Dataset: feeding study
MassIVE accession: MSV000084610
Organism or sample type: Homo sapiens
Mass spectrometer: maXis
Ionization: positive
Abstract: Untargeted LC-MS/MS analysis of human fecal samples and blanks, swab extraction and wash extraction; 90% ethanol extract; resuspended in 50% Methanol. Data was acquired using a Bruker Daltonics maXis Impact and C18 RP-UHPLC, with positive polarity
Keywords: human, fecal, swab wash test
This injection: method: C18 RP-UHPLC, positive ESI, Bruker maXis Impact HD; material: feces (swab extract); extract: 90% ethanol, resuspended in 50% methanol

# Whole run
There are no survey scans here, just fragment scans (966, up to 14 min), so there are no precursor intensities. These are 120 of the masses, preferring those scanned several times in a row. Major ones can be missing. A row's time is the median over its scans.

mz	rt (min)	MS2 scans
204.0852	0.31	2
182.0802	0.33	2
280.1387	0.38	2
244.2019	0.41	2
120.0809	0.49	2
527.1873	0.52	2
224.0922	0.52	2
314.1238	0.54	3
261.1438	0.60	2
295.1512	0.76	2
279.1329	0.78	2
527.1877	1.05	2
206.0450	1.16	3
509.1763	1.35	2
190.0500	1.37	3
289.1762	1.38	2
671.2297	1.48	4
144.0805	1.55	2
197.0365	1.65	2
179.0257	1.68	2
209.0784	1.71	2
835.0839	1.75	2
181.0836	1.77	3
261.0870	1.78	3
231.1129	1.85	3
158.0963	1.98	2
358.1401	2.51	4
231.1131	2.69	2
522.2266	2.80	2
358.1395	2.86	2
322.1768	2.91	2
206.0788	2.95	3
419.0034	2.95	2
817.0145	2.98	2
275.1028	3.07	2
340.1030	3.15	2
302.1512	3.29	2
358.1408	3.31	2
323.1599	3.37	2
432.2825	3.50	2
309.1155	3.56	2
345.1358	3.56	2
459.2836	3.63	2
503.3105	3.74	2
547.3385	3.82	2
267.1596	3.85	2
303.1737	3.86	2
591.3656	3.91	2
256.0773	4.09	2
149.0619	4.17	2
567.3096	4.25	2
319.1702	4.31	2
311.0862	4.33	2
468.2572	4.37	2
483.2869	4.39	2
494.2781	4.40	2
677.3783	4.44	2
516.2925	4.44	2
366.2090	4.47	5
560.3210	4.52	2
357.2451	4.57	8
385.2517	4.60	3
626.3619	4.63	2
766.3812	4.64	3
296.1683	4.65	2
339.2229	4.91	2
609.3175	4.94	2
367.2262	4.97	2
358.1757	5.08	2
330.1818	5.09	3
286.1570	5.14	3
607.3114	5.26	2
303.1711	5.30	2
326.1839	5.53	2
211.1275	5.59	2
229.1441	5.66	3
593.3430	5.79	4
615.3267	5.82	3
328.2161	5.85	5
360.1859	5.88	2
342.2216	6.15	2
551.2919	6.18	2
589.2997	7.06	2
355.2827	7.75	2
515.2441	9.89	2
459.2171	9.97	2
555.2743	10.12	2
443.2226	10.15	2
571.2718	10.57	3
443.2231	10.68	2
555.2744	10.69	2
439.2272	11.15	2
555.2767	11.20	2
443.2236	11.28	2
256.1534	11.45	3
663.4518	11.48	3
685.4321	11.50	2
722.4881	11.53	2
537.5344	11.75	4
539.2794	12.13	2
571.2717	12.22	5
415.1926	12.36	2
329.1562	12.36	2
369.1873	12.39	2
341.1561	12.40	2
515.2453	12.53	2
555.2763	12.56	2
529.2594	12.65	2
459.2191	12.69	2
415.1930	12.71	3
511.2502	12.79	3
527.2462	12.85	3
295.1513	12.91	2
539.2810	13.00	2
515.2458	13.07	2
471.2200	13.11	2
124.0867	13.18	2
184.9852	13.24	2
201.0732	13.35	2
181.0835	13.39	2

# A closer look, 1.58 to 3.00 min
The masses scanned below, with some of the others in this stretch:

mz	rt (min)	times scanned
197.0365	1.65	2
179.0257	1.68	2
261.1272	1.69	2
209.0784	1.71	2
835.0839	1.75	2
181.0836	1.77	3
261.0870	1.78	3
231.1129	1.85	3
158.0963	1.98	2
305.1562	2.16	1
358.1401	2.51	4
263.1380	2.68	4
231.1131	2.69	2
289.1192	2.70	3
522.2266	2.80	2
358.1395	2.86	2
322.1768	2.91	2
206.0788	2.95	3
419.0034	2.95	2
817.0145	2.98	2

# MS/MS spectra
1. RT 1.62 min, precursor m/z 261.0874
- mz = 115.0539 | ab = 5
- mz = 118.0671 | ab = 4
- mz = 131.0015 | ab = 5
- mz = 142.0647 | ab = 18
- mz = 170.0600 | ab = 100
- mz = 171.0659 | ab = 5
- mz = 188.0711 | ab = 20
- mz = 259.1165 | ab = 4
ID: Tentatively O=C(O)C1Cc2c([nH]c3ccccc23)C(C(=O)O)N1 (C13H12N2O4, [M+H]+).
Candidates for C13H12N2O4 [M+H]+, with the chance of each:
- O=C(O)C1Cc2c([nH]c3ccccc23)C(C(=O)O)N1 0.58
- other 0.42
Peaks:
- m/z 115.0539 C9H7+
- m/z 142.0647 C10H8N+
- m/z 170.0600 C11H8NO+ (C2H5NO3 lost)
- m/z 188.0711 C11H10NO2+ (C2H3NO2 lost)

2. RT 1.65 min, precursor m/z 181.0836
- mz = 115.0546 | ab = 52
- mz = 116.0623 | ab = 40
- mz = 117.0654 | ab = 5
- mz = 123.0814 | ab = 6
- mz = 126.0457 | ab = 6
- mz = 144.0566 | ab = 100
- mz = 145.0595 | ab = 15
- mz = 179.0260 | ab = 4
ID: No confident match or formula.

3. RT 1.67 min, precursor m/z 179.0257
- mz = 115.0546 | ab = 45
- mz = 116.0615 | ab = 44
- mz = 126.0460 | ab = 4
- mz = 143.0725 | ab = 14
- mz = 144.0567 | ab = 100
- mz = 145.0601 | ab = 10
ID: C10H8ClO+; most likely C10H7ClO as [M+H]+. No structure assigned. Class: Naphthalenes.
Candidates for C10H7ClO [M+H]+, with the chance of each:
- 4-chloronaphthalen-1-ol, Oc1ccc(Cl)c2ccccc12 0.07
- 2-Chloro-6-naphthol, Oc1ccc2cc(Cl)ccc2c1 0.04
- other 0.89
Peaks:
- m/z 115.0546 C9H7+ (CHClO lost)
- m/z 116.0615 C9H8+•
- m/z 144.0567 C10H8O+•

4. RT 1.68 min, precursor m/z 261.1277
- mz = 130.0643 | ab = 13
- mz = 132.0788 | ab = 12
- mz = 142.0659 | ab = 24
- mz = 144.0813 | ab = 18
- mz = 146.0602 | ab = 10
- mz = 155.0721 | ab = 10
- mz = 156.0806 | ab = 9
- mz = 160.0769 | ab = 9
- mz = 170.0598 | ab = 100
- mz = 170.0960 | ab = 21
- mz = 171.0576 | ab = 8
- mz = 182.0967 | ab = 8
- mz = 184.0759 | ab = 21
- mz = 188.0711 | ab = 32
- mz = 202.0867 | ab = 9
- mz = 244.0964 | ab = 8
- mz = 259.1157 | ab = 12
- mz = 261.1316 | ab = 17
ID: Tentative composition C11H21N2O3S+. The call may need more than this one scan. Much of the strong signal is not assigned to this ion.

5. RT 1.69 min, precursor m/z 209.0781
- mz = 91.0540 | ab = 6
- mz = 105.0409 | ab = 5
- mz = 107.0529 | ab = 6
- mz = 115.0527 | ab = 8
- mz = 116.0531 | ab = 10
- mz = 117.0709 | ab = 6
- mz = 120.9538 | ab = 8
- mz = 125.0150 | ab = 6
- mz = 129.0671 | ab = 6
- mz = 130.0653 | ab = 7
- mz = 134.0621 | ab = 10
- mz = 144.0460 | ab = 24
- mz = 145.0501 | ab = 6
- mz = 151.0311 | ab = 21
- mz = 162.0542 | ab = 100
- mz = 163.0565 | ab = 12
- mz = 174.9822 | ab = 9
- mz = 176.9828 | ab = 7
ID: Small ions: 130.0653 C9H8N+. Ranked ion formulas (unconfirmed): C7H17N2OS2+, score 0.10.

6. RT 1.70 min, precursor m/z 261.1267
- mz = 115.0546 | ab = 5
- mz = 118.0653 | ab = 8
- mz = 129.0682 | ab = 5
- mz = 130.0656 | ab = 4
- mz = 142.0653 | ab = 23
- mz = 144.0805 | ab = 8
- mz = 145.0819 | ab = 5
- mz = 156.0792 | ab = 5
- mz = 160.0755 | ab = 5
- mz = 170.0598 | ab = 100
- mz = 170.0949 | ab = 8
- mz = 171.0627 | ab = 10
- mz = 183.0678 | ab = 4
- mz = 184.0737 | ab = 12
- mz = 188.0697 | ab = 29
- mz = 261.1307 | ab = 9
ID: Tentative composition C11H21N2O3S+. The call may need more than this one scan. Much of the strong signal is not assigned to this ion.

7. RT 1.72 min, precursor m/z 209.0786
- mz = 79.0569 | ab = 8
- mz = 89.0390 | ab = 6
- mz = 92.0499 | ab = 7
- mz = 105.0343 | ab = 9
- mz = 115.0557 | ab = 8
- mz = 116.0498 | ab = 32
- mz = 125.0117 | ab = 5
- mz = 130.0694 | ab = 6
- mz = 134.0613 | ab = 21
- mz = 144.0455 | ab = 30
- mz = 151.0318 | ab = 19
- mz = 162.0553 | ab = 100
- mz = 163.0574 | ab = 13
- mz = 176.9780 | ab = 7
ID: Small ions: 116.0498 C8H6N+, 92.0499 C6H6N+.

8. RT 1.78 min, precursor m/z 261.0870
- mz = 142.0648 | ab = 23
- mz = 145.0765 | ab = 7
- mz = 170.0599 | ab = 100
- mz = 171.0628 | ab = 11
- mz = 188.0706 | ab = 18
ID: Tentatively O=C(O)C1Cc2c([nH]c3ccccc23)C(C(=O)O)N1 (C13H12N2O4, [M+H]+).
Candidates for C13H12N2O4 [M+H]+, with the chance of each:
- O=C(O)C1Cc2c([nH]c3ccccc23)C(C(=O)O)N1 0.59
- other 0.41
Peaks:
- m/z 142.0648 C10H8N+
- m/z 145.0765 C9H9N2+
- m/z 170.0599 C11H8NO+ (C2H5NO3 lost)
- m/z 188.0706 C11H10NO2+ (C2H3NO2 lost)

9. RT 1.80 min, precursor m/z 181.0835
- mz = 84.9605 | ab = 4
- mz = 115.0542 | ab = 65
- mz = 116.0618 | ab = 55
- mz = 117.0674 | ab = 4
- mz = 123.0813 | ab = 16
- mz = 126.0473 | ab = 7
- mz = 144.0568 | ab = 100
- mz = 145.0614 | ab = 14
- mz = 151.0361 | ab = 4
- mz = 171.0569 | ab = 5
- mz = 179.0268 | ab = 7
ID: Not annotated.

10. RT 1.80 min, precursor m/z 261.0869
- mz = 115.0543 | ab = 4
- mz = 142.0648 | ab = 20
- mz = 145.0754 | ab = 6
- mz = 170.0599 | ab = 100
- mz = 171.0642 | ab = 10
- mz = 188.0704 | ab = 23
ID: Tentatively O=C(O)C1Cc2c([nH]c3ccccc23)C(C(=O)O)N1 (C13H12N2O4, [M+H]+).
Candidates for C13H12N2O4 [M+H]+, with the chance of each:
- O=C(O)C1Cc2c([nH]c3ccccc23)C(C(=O)O)N1 0.59
- other 0.41
Peaks:
- m/z 115.0543 C9H7+
- m/z 142.0648 C10H8N+
- m/z 145.0754 C9H9N2+
- m/z 170.0599 C11H8NO+ (C2H5NO3 lost)
- m/z 188.0704 C11H10NO2+ (C2H3NO2 lost)

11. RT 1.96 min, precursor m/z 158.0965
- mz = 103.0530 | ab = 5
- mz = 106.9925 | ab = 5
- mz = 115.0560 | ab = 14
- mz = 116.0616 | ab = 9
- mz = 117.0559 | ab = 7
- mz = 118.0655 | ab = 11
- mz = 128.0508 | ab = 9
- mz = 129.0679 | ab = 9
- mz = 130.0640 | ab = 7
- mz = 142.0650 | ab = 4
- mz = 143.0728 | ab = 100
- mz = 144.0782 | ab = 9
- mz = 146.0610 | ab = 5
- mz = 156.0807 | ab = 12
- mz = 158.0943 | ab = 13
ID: C11H12N+; most likely C11H11N as [M+H]+. No structure assigned.
Peaks:
- m/z 103.0530 C8H7+ (C3H5N lost)
- m/z 118.0655 C8H8N+ (C3H4 lost)
- m/z 130.0640 C9H8N+ (C2H4 lost)
- m/z 142.0650 C10H8N+ (CH4 lost)
- m/z 143.0728 C10H9N+•

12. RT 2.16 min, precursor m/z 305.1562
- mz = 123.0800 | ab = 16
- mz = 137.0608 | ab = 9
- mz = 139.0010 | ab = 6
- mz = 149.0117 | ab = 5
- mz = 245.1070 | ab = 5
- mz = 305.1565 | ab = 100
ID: Tentatively Hexaethylene glycol, OCCOCCOCCOCCOCCOCCO (C12H26O7, [M+Na]+). This ion alone may not settle the call.
Peaks:
- m/z 123.0800 C8H11O+
- m/z 137.0608 C8H9O2+
- m/z 305.1565 precursor

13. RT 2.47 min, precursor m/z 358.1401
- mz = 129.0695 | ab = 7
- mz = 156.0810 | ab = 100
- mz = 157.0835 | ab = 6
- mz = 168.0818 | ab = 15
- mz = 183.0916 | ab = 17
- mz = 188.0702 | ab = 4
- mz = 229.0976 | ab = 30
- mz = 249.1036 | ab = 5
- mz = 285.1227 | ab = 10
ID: Tentative composition C18H20N3O5+.
Peaks:
- m/z 129.0695 C10H9+
- m/z 156.0810 C11H10N+
- m/z 168.0818 C12H10N+
- m/z 183.0916 C12H11N2+
- m/z 188.0702 C11H10NO2+
- m/z 229.0976 C13H13N2O2+
- m/z 249.1036 C16H13N2O+
- m/z 285.1227 C16H17N2O3+ (C2H3NO2 lost)

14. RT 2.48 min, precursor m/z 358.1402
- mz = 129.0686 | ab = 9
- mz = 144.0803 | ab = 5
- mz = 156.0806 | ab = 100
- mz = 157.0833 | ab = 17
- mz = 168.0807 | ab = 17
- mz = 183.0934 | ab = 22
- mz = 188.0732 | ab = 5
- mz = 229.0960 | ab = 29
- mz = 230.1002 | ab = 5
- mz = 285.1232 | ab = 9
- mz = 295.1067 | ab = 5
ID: Tentative composition C18H20N3O5+.
Peaks:
- m/z 129.0686 C10H9+
- m/z 144.0803 C10H10N+
- m/z 156.0806 C11H10N+
- m/z 168.0807 C12H10N+
- m/z 229.0960 C13H13N2O2+
- m/z 285.1232 C16H17N2O3+ (C2H3NO2 lost)
- m/z 295.1067 C17H15N2O3+ (CH5NO2 lost)

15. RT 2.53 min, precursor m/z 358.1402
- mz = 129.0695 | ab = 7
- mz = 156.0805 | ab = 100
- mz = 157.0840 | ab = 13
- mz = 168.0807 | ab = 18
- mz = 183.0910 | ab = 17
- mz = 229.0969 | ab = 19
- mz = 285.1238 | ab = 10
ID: Tentative composition C18H20N3O5+.
Peaks:
- m/z 129.0695 C10H9+
- m/z 156.0805 C11H10N+
- m/z 168.0807 C12H10N+
- m/z 183.0910 C12H11N2+
- m/z 229.0969 C13H13N2O2+
- m/z 285.1238 C16H17N2O3+ (C2H3NO2 lost)

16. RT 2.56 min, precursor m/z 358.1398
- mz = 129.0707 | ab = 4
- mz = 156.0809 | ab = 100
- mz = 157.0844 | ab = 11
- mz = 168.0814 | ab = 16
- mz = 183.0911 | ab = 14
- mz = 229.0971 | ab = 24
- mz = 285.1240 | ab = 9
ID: Tentative composition C18H20N3O5+.
Peaks:
- m/z 129.0707 C10H9+
- m/z 156.0809 C11H10N+
- m/z 168.0814 C12H10N+
- m/z 183.0911 C12H11N2+
- m/z 229.0971 C13H13N2O2+
- m/z 285.1240 C16H17N2O3+ (C2H3NO2 lost)

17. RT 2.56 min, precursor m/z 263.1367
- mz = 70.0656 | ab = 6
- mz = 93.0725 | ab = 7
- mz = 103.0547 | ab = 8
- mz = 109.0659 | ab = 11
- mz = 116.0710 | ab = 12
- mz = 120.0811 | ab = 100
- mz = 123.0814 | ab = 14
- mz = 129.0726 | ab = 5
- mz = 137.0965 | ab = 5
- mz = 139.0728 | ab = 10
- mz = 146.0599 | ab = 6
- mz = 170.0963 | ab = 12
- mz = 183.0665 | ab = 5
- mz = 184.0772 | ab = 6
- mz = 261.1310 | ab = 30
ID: Small ions: 123.0814 C8H11O+, 120.0811 C8H10N+, 116.0710 C5H10NO2+, 109.0659 C7H9O+, 70.0656 C4H8N+.

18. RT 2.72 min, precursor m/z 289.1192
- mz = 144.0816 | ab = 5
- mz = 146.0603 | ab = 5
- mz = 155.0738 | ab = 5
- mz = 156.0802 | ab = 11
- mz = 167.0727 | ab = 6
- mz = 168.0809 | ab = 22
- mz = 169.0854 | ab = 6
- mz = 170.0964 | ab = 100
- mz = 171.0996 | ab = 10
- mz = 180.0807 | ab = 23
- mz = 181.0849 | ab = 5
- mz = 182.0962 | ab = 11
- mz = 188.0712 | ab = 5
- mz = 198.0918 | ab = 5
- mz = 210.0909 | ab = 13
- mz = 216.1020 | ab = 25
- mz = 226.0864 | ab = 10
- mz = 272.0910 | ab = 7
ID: C15H17N2O4+; most likely C15H16N2O4 as [M+H]+. No structure assigned.
Candidates for C15H16N2O4 [M+H]+, with the chance of each:
- O=C(O)CCC1NC(C(=O)O)Cc2c1[nH]c1ccccc21 0.49
- O=C(O)CCC1(C(=O)O)NCCc2c1[nH]c1ccccc21 0.09
- other 0.42
Peaks:
- m/z 144.0816 C10H10N+
- m/z 146.0603 C9H8NO+
- m/z 156.0802 C11H10N+
- m/z 168.0809 C12H10N+
- m/z 170.0964 C12H12N+
- m/z 180.0807 C13H10N+
- m/z 182.0962 C13H12N+
- m/z 188.0712 C11H10NO2+
- m/z 198.0918 C13H12NO+ (C2H5NO3 lost)
- m/z 210.0909 C14H12NO+ (CH5NO3 lost)
- m/z 216.1020 C13H14NO2+ (C2H3NO2 lost)
- m/z 226.0864 C14H12NO2+ (CH5NO2 lost)
- m/z 272.0910 C15H14NO4+ (NH3 lost)

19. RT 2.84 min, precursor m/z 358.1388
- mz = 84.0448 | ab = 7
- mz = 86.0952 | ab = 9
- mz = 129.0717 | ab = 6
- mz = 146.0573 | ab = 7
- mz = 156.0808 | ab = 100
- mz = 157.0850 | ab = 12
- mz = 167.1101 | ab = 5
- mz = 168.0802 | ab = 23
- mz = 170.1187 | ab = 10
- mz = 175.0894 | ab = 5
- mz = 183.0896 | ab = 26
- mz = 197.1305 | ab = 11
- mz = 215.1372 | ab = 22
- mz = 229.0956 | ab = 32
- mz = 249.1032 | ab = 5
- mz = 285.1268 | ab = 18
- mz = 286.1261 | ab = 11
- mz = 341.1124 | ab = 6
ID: Tentative composition C18H20N3O5+.
Peaks:
- m/z 84.0448 C4H6NO+
- m/z 86.0952 C5H12N+
- m/z 156.0808 C11H10N+
- m/z 168.0802 C12H10N+
- m/z 183.0896 C9H13NO3+•
- m/z 229.0956 C13H13N2O2+
- m/z 249.1032 C16H13N2O+
- m/z 341.1124 C18H17N2O5+ (NH3 lost)

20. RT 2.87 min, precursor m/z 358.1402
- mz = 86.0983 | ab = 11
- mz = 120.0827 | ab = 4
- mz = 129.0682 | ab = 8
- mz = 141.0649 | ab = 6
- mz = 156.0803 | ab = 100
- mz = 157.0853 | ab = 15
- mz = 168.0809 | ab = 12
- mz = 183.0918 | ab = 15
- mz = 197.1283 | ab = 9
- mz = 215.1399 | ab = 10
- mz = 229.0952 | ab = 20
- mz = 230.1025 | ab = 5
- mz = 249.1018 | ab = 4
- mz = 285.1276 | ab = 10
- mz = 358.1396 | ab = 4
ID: Tentative composition C18H20N3O5+.
Peaks:
- m/z 141.0649 C6H9N2O2+
- m/z 156.0803 C11H10N+
- m/z 168.0809 C12H10N+
- m/z 183.0918 C12H11N2+
- m/z 229.0952 C10H15NO5+•
- m/z 230.1025 C10H16NO5+
- m/z 249.1018 C16H13N2O+
- m/z 358.1396 precursor

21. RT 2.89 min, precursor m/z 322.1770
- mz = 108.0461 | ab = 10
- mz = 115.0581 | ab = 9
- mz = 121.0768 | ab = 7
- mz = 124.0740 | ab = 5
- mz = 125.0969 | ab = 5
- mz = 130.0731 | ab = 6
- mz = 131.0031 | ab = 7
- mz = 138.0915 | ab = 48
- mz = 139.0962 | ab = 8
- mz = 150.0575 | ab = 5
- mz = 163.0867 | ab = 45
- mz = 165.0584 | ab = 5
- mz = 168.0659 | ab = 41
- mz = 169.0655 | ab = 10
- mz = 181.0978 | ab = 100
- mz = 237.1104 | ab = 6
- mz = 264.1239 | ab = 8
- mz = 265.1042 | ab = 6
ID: Small ions: 125.0969 C8H13O+. Ranked ion formulas (unconfirmed): C16H24N3O4+, score 0.33.

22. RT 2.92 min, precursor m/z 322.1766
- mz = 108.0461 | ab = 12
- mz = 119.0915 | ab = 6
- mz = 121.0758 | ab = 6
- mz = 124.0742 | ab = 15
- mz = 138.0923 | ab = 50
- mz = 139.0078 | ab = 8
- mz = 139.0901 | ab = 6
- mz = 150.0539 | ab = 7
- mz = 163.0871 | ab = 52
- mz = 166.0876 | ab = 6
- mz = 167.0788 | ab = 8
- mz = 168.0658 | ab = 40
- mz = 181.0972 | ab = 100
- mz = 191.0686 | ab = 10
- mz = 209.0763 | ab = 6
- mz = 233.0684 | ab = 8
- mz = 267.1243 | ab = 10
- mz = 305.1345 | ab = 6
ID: Small ions: 138.0923 C8H12NO+, 121.0758 C7H9N2+. Ranked ion formulas (unconfirmed): C16H24N3O4+, score 0.37.

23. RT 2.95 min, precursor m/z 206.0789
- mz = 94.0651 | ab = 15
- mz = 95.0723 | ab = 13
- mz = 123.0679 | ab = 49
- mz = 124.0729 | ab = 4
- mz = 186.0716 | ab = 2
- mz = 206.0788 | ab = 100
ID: Ion C9H11F3NO+; neutral C9H10F3NO, RDBE 4; structure open.
Peaks:
- m/z 123.0679 C7H9NO+•
- m/z 186.0716 C9H10F2NO+ (HF lost)
- m/z 206.0788 precursor

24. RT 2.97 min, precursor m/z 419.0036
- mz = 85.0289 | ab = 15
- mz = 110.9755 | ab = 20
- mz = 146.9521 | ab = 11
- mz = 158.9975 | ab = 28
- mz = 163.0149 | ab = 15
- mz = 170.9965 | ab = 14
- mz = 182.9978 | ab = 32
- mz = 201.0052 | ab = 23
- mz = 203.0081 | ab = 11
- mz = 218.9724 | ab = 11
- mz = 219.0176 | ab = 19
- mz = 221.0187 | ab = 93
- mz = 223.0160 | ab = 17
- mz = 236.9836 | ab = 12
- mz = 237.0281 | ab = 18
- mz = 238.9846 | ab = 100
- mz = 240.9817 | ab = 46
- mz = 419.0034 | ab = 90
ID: [M+Na]+ of C12H19Cl3O8; probably Sucralose, OCC1OC(OC2(CCl)OC(CCl)C(O)C2O)C(O)C(O)C1Cl or a near isomer. Class: Organooxygen compounds.
Candidates for C12H19Cl3O8 [M+Na]+, with the chance of each:
- Sucralose, OCC1OC(OC2(CCl)OC(CCl)C(O)C2O)C(O)C(O)C1Cl 0.31
- OC1C(CCl)OC(OC2(CCl)OC(CCl)C(O)C2O)C(O)C1O 0.18
- OCC1OC(CCl)(OC2OC(CCl)C(Cl)C(O)C2O)C(O)C1O 0.12
- OCC1(OC2OC(CCl)C(Cl)C(O)C2O)OC(CCl)C(O)C1O 0.11
- CC1(OC2OC(CO)C(Cl)C(O)C2O)OC(C(Cl)Cl)C(O)C1O 0.08
- other 0.20
Peaks:
- m/z 85.0289 C4H5O2+
- m/z 110.9755 C3H5Cl2+
- m/z 203.0081 C6H9ClNaO4+
- m/z 221.0187 C6H11ClNaO5+
- m/z 223.0160 C11H8ClO3+
- m/z 238.9846 C6H10Cl2NaO4+
- m/z 240.9817 C11H7Cl2O2+
- m/z 419.0034 precursor

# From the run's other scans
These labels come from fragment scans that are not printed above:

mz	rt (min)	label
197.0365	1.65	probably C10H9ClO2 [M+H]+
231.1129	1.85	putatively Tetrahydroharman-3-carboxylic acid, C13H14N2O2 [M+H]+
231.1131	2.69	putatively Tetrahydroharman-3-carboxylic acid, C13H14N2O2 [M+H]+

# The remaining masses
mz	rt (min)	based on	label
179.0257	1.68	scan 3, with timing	probably [M+H-H2O]+ of the molecule that gives 197.0365 (C10H9ClO2)
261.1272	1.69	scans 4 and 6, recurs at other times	tentatively C11H21N2O3S+ (the spectrum may be mixed) (perhaps background, or a peak's tail)
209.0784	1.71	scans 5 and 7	unlabelled
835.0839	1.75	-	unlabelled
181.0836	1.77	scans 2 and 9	unlabelled
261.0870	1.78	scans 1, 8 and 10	tentatively O=C(O)C1Cc2c([nH]c3ccccc23)C(C(=O)O)N1, C13H12N2O4 [M+H]+
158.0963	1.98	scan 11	probably C11H11N [M+H]+
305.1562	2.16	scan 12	tentatively Hexaethylene glycol, C12H26O7 [M+Na]+, usually a lab contaminant
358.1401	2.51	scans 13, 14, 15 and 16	tentatively C18H20N3O5+
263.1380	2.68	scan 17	unlabelled
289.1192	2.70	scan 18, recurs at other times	probably C15H16N2O4 [M+H]+ (perhaps background, or a peak's tail)
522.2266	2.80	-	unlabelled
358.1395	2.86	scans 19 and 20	tentatively C18H20N3O5+
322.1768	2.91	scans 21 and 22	unlabelled
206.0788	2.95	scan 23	C9H11F3NO+
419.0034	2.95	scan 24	likely Sucralose or an isomer, C12H19Cl3O8 [M+Na]+
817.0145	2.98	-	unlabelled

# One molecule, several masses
- At 1.65 min, 2 masses probably come from one molecule, C10H9ClO2: 197.0365 [M+H]+ and 179.0257 [M+H-H2O]+.